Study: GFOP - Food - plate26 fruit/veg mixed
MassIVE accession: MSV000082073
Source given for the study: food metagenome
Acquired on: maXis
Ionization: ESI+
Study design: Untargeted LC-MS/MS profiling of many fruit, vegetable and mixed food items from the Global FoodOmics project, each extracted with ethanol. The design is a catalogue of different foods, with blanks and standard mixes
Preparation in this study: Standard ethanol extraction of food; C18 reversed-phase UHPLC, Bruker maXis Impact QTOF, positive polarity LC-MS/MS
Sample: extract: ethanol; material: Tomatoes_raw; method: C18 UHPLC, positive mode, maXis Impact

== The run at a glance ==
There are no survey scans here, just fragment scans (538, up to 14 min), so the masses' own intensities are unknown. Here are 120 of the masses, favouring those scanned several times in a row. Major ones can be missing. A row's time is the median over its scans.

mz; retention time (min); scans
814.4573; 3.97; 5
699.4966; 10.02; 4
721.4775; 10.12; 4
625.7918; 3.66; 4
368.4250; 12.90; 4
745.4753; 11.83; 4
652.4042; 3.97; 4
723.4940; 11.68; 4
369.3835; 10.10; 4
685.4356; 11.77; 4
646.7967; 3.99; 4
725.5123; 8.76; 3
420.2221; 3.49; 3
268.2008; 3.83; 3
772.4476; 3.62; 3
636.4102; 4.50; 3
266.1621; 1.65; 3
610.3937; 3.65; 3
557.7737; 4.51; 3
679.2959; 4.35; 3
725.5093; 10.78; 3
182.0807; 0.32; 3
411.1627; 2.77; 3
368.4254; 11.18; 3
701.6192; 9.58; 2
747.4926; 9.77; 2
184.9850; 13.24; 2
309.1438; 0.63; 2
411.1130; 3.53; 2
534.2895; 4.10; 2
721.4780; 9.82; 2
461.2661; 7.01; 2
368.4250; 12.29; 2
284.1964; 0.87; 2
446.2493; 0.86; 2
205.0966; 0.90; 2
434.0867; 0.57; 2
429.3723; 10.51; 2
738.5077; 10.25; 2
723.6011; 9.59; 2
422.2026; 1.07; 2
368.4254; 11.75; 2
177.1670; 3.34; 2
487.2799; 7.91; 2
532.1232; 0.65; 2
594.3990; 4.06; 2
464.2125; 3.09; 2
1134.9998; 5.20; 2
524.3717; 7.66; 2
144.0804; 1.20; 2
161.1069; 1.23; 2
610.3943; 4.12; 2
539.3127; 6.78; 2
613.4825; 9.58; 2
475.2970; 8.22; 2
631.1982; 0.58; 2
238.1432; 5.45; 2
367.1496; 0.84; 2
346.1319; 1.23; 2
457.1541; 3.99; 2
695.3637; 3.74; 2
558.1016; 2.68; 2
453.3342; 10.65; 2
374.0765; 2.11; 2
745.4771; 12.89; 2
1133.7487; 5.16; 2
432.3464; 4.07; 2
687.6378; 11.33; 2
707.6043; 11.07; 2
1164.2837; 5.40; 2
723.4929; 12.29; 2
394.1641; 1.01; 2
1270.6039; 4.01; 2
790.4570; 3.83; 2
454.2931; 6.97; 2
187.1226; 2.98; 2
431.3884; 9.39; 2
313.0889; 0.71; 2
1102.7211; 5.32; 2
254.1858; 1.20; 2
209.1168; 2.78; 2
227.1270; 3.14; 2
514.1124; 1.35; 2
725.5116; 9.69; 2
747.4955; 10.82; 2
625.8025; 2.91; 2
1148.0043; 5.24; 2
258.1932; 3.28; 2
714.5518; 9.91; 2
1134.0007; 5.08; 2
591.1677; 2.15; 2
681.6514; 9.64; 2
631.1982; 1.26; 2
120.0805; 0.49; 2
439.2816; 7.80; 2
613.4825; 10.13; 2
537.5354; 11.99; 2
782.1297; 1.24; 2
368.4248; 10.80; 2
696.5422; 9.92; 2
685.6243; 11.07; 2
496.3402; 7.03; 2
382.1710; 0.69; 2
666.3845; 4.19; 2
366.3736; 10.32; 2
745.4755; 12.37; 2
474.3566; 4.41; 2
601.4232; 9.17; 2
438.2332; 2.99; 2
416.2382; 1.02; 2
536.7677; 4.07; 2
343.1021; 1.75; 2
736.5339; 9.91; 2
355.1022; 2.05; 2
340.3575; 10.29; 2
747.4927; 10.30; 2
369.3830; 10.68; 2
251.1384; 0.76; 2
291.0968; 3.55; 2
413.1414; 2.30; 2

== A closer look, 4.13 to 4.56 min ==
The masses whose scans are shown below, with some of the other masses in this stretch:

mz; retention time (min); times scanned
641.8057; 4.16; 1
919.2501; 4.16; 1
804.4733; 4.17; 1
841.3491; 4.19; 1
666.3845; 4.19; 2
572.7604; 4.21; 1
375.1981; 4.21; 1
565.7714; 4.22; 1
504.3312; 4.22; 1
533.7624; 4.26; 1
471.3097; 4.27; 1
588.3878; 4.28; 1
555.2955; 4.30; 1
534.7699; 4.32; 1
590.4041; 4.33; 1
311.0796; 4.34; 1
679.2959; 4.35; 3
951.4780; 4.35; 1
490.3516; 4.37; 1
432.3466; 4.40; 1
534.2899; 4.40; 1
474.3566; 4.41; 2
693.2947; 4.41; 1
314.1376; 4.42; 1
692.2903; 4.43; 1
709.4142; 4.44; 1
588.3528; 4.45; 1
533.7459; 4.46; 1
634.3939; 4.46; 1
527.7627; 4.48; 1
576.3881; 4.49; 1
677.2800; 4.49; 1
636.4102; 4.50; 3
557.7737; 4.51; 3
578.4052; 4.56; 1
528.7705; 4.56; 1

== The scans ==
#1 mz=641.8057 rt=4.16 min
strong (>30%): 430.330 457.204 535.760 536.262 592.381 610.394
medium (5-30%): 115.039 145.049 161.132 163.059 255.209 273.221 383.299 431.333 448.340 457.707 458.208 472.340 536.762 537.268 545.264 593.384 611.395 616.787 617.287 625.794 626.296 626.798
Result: Fragments with one fitting formula: 161.132 C12H17+, 115.039 C5H7O3+.

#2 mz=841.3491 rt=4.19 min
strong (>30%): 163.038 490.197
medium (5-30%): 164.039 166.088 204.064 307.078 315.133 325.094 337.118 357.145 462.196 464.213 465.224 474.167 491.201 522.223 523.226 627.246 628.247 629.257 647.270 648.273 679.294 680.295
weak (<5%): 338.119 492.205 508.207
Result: Best ion formula, uncertain: C41H53N4O15+.
Assigned peaks: 163.038 C9H7O3+; 315.133 C17H19N2O4+; 464.213 C20H34NO11+; 474.167 C26H24N3O6+; 490.197 C27H28N3O6+
Structure candidates for C41H52N4O15 [M+H]+, most likely first: 0.28 COC(=O)C1C(=O)c2c([nH]c(Cc3[nH]c(C=O)c(C)c3CCOC3OC(CO)C(O)C(O)C3O)c2C)C1c1[nH]c(CC2NC(=O)C(C(O)CO)=C2C)c(C)c1CCC(=O)O; 0.72 other

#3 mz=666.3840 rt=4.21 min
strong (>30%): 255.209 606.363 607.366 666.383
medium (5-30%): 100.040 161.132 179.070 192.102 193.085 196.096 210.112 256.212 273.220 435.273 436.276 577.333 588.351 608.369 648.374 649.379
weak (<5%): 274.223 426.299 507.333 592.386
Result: Best ion formula, uncertain: C35H56NO11+.
Assigned peaks: 100.040 C4H6NO2+; 161.132 C12H17+; 179.070 C10H11O3+; 192.102 C11H14NO2+; 193.085 C11H13O3+; 196.096 C10H14NO3+; 210.112 C11H16NO3+; 255.209 C19H27+; 273.220 C19H29O+; 426.299 C27H40NO3+; 435.273 C25H39O6+; 507.333 C29H47O7+; 577.333 C32H49O9+ loss of C3H7NO2; 588.351 C33H50NO8+ loss of C2H6O3; 592.386 C33H54NO8+ loss of C2H2O3; 606.363 C33H52NO9+ loss of C2H4O2; 648.374 C35H54NO10+ loss of H2O; 666.383 C35H56NO11+ precursor
Structure candidates for C35H55NO11 [M+H]+, most likely first: 0.11 CC(=O)OC1CC(C(=O)O)CNC12OC1CC3C4CCC5CC(OC6OC(CO)C(O)C(O)C6O)CCC5(C)C4CCC3(C)C1C2C (in silico); 0.89 other

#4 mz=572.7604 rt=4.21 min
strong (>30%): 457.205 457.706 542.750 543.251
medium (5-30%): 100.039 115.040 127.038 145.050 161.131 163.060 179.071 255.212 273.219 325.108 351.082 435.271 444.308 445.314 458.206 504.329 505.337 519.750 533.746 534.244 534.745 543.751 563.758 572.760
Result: Neutral losses: CH2O to 542.750. Fragments with one fitting formula: 100.039 C4H6NO2+.

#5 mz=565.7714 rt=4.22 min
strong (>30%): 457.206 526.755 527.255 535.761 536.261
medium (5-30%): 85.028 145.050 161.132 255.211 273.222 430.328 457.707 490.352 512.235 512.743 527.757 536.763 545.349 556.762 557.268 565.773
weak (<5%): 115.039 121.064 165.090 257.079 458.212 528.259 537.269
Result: Neutral losses: CH2O to 535.761. Fragments with one fitting formula: 161.132 C12H17+, 85.028 C4H5O2+.

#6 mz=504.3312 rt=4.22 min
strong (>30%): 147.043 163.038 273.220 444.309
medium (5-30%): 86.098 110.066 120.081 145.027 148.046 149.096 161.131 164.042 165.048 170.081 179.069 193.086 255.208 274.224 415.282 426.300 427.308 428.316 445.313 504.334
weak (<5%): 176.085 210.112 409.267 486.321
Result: Best ion formula, uncertain: C29H46NO6+.
Assigned peaks: 86.098 C5H12N+; 120.081 C8H10N+; 145.027 C9H5O2+; 147.043 C9H7O2+; 149.096 C10H13O+; 161.131 C12H17+; 163.038 C9H7O3+; 170.081 C8H12NO3+; 179.069 C10H11O3+; 193.086 C11H13O3+; 210.112 C11H16NO3+; 255.208 C19H27+; 273.220 C19H29O+; 415.282 C26H39O4+ loss of C3H7NO2; 426.300 C27H40NO3+ loss of C2H6O3; 428.316 C27H42NO3+ loss of C2H4O3; 444.309 C27H42NO4+ loss of C2H4O2; 486.321 C29H44NO5+ loss of H2O; 504.334 C29H46NO6+ precursor

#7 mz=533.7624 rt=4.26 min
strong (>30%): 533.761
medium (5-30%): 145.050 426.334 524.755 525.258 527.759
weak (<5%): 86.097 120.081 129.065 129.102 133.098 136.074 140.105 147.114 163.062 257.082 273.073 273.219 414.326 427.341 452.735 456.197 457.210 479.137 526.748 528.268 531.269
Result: Fragments with one fitting formula: 120.081 C8H10N+, 86.097 C5H12N+.

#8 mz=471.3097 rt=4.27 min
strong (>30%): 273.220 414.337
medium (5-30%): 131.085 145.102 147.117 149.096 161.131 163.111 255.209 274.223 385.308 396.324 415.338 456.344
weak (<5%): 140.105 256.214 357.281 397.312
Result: Neutral losses: C3H2O3 to 385.308. Fragments with one fitting formula: 147.117 C11H15+, 145.102 C11H13+.

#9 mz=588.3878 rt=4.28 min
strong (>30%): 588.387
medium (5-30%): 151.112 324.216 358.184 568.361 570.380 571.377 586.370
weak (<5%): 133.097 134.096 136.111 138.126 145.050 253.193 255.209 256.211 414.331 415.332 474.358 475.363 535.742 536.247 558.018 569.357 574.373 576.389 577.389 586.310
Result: Neutral losses: H2O to 570.380. Tentative formulas, best first: C34H54NO7+ 0.59; C27H59NO10P+ 0.24; C32H55NNaO7+ 0.15. Under C34H54NO7+: peaks explained: 574.373 C33H52NO7+, 570.380 C34H52NO6+, 474.358 C29H48NO4+, 415.332 C31H43+, 358.184 C17H28NO7+, 324.216 C18H30NO4+, 255.209 C19H27+, 253.193 C19H25+, 151.112 C10H15O+, 145.050 C6H9O4+, 138.126 C9H16N+, 136.111 C9H14N+, 134.096 C9H12N+.

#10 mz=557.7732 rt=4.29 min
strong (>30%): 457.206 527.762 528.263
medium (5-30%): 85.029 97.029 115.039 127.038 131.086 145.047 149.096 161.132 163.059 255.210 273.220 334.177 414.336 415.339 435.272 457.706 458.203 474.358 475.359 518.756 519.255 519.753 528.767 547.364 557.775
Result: Neutral losses: CH2O to 527.762. Fragments with one fitting formula: 161.132 C12H17+, 131.086 C10H11+, 115.039 C5H7O3+, 97.029 C5H5O2+, 85.029 C4H5O2+.

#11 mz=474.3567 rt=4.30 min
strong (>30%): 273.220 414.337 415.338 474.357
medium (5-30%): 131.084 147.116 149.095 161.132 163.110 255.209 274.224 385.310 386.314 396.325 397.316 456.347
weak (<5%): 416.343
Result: Ion formula C29H48NO4+; adduct and structure open. Class: Steroids and steroid derivatives.
Assigned peaks: 131.084 C10H11+; 147.116 C11H15+; 149.095 C10H13O+; 161.132 C12H17+; 163.110 C11H15O+; 255.209 C19H27+; 273.220 C19H29O+; 385.310 C26H41O2+ loss of C3H7NO2; 396.325 C27H42NO+ loss of C2H6O3; 414.337 C27H44NO2+ loss of C2H4O2; 456.347 C29H46NO3+ loss of H2O; 474.357 C29H48NO4+ precursor

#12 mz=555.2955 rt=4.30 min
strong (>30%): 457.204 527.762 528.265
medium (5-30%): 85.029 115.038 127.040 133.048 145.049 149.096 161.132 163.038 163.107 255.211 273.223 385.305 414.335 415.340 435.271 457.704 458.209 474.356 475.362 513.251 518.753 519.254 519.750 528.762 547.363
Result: Fragments with one fitting formula: 161.132 C12H17+, 85.029 C4H5O2+.

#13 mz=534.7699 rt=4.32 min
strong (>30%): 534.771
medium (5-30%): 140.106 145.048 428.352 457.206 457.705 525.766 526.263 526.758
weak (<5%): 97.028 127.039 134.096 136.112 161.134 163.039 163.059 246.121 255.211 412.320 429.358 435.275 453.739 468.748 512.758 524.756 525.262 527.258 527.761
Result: Fragments with one fitting formula: 136.112 C9H14N+, 134.096 C9H12N+.

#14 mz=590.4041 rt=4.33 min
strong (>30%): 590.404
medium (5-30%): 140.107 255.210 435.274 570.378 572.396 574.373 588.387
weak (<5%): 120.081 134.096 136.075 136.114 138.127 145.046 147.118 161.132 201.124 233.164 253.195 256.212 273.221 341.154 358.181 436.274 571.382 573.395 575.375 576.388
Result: Neutral losses: H2O to 572.396. Fragments with one fitting formula: 147.118 C11H15+, 138.127 C9H16N+.

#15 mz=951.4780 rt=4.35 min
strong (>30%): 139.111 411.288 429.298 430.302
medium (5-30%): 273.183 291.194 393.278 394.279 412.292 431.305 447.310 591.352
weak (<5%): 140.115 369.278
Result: Likely formula C45H74O21 ([M+H]+, ion C45H75O21+).
Assigned peaks: 139.111 C9H15O+; 273.183 C18H25O2+; 291.194 C18H27O3+; 369.278 C25H37O2+; 393.278 C27H37O2+; 411.288 C27H39O3+; 429.298 C27H41O4+; 447.310 C27H43O5+; 591.352 C33H51O9+

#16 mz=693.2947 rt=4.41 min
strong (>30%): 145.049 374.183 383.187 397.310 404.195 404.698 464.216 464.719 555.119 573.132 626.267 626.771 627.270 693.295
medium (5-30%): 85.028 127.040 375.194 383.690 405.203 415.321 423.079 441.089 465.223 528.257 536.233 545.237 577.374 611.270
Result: Fragments with one fitting formula: 85.028 C4H5O2+.

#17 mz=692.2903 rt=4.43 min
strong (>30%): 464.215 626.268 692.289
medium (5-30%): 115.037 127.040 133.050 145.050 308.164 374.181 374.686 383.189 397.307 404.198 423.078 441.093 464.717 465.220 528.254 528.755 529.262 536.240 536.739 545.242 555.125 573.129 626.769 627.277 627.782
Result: No confident match or formula.

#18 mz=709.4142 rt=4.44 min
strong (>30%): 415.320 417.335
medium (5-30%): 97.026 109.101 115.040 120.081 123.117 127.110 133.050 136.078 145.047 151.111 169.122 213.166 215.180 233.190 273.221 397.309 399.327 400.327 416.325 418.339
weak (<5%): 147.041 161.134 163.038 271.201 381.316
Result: Best ion formula, uncertain: C38H61O12+.
Assigned peaks: 109.101 C8H13+; 115.040 C5H7O3+; 123.117 C9H15+; 133.050 C5H9O4+; 151.111 C10H15O+; 163.038 C9H7O3+; 169.122 C10H17O2+; 215.180 C16H23+; 233.190 C16H25O+; 273.221 C19H29O+; 381.316 C27H41O+; 397.309 C27H41O2+; 399.327 C27H43O2+; 415.320 C27H43O3+; 417.335 C27H45O3+
Structure candidates for C38H60O12 [M+H]+, most likely first: 0.21 CC1CCC2(OC1)OC1CC3C4CC=C5CC(OC6OC(CO)C(O)C(O)C6OC6OCC(O)C(O)C6O)CCC5(C)C4CCC3(C)C1C2C; 0.18 Sprengerinin A, CC1CCC2(OC1)OC1CC3C4CC=C5CC(OC6OC(CO)C(OC7OCC(O)C(O)C7O)C(O)C6O)CCC5(C)C4CCC3(C)C1C2C; 0.04 CC1CCC2(OC1)OC1CC3C4CC=C5CC(OC6OC(COC7OCC(O)C(O)C7O)C(O)C(O)C6O)CCC5(C)C4CCC3(C)C1C2C; 0.04 CC1CCC2(OC1)OC1CC3C4CC=C5CC(OC6OC(CO)C(O)C(OC7OCC(O)C(O)C7O)C6O)CCC5(C)C4CCC3(C)C1C2C; 0.53 other

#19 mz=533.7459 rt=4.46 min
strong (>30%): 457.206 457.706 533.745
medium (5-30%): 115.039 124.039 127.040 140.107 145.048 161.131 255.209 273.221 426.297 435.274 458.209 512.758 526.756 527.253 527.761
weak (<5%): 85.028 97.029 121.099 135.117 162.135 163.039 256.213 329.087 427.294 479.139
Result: Fragments with one fitting formula: 135.117 C10H15+, 115.039 C5H7O3+, 85.028 C4H5O2+.

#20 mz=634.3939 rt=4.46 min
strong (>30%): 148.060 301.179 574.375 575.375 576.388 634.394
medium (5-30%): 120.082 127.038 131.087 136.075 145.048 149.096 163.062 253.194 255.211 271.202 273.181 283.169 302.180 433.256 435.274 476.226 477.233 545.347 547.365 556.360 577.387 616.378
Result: Best ion formula, uncertain: C35H56NO9+.
Assigned peaks: 127.038 C6H7O3+; 136.075 C8H10NO+; 145.048 C6H9O4+; 148.060 C5H10NO4+; 149.096 C10H13O+; 253.194 C19H25+; 255.211 C19H27+; 283.169 C19H23O2+; 301.179 C19H25O3+; 433.256 C25H37O6+; 435.274 C25H39O6+; 476.226 C25H34NO8+; 545.347 C32H49O7+ loss of C3H7NO2; 556.360 C33H50NO6+ loss of C2H6O3; 574.375 C33H52NO7+ loss of C2H4O2; 576.388 C33H54NO7+ loss of C2H2O2; 616.378 C35H54NO8+ loss of H2O; 634.394 C35H56NO9+ precursor

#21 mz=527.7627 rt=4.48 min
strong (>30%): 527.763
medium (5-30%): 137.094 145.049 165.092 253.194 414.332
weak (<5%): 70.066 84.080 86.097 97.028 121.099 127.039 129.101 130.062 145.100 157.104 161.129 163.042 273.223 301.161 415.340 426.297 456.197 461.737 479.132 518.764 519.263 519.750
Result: Fragments with one fitting formula: 86.097 C5H12N+, 84.080 C5H10N+, 70.066 C4H8N+.

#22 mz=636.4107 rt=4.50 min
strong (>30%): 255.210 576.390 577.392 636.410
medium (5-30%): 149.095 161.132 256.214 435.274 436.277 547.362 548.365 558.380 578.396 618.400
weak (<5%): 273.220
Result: Likely formula C35H57NO9 ([M+H]+, ion C35H58NO9+).
Assigned peaks: 149.095 C10H13O+; 161.132 C12H17+; 255.210 C19H27+; 273.220 C19H29O+; 435.274 C25H39O6+; 547.362 C32H51O7+ loss of C3H7NO2; 558.380 C33H52NO6+ loss of C2H6O3; 576.390 C33H54NO7+ loss of C2H4O2; 618.400 C35H56NO8+ loss of H2O; 636.410 C35H58NO9+ precursor
Structure candidates for C35H57NO9 [M+H]+, most likely first: 0.19 CC(=O)OC1CC(C)CNC12OC1CC3C4CCC5CC(OC6OC(CO)C(O)C(O)C6O)CCC5(C)C4CCC3(C)C1C2C (in silico); 0.81 other

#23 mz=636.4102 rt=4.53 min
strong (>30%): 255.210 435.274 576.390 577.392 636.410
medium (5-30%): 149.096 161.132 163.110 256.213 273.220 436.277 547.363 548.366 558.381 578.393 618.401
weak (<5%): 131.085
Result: Likely formula C35H57NO9 ([M+H]+, ion C35H58NO9+).
Assigned peaks: 131.085 C10H11+; 149.096 C10H13O+; 161.132 C12H17+; 163.110 C11H15O+; 255.210 C19H27+; 273.220 C19H29O+; 435.274 C25H39O6+; 547.363 C32H51O7+ loss of C3H7NO2; 558.381 C33H52NO6+ loss of C2H6O3; 576.390 C33H54NO7+ loss of C2H4O2; 618.401 C35H56NO8+ loss of H2O; 636.410 C35H58NO9+ precursor
Structure candidates for C35H57NO9 [M+H]+, most likely first: 0.19 CC(=O)OC1CC(C)CNC12OC1CC3C4CCC5CC(OC6OC(CO)C(O)C(O)C6O)CCC5(C)C4CCC3(C)C1C2C (in silico); 0.81 other

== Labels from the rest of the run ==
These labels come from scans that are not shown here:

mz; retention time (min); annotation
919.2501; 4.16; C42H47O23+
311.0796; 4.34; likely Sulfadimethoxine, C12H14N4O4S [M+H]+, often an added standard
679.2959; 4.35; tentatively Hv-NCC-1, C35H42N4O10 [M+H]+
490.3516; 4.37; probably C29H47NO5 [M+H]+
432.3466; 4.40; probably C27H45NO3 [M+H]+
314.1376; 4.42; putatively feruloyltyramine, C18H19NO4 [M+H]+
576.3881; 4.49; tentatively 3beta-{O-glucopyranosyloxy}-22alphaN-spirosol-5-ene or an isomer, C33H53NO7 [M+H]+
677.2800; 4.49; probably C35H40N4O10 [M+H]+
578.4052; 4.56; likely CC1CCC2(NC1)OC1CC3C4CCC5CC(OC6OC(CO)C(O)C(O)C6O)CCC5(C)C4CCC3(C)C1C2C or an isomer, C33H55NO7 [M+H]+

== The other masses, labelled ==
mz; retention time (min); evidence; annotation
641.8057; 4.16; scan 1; unknown
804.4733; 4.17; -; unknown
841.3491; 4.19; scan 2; tentatively C41H53N4O15+
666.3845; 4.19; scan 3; tentatively C35H56NO11+
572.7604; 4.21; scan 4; unknown
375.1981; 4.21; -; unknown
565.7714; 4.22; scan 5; unknown
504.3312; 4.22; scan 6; tentatively C29H46NO6+
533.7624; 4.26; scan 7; unknown
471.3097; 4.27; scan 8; unknown
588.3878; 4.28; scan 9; unknown
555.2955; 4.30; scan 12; unknown
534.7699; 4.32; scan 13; unknown
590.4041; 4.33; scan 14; unknown
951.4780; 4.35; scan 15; probably C45H74O21 [M+H]+
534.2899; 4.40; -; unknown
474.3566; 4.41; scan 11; C29H48NO4+
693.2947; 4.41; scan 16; unknown
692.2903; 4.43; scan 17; unknown
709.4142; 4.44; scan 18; tentatively C38H61O12+
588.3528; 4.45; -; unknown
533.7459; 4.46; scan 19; unknown
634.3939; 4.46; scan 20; tentatively C35H56NO9+
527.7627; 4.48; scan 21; unknown
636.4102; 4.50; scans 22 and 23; probably C35H57NO9 [M+H]+
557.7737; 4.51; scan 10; unknown
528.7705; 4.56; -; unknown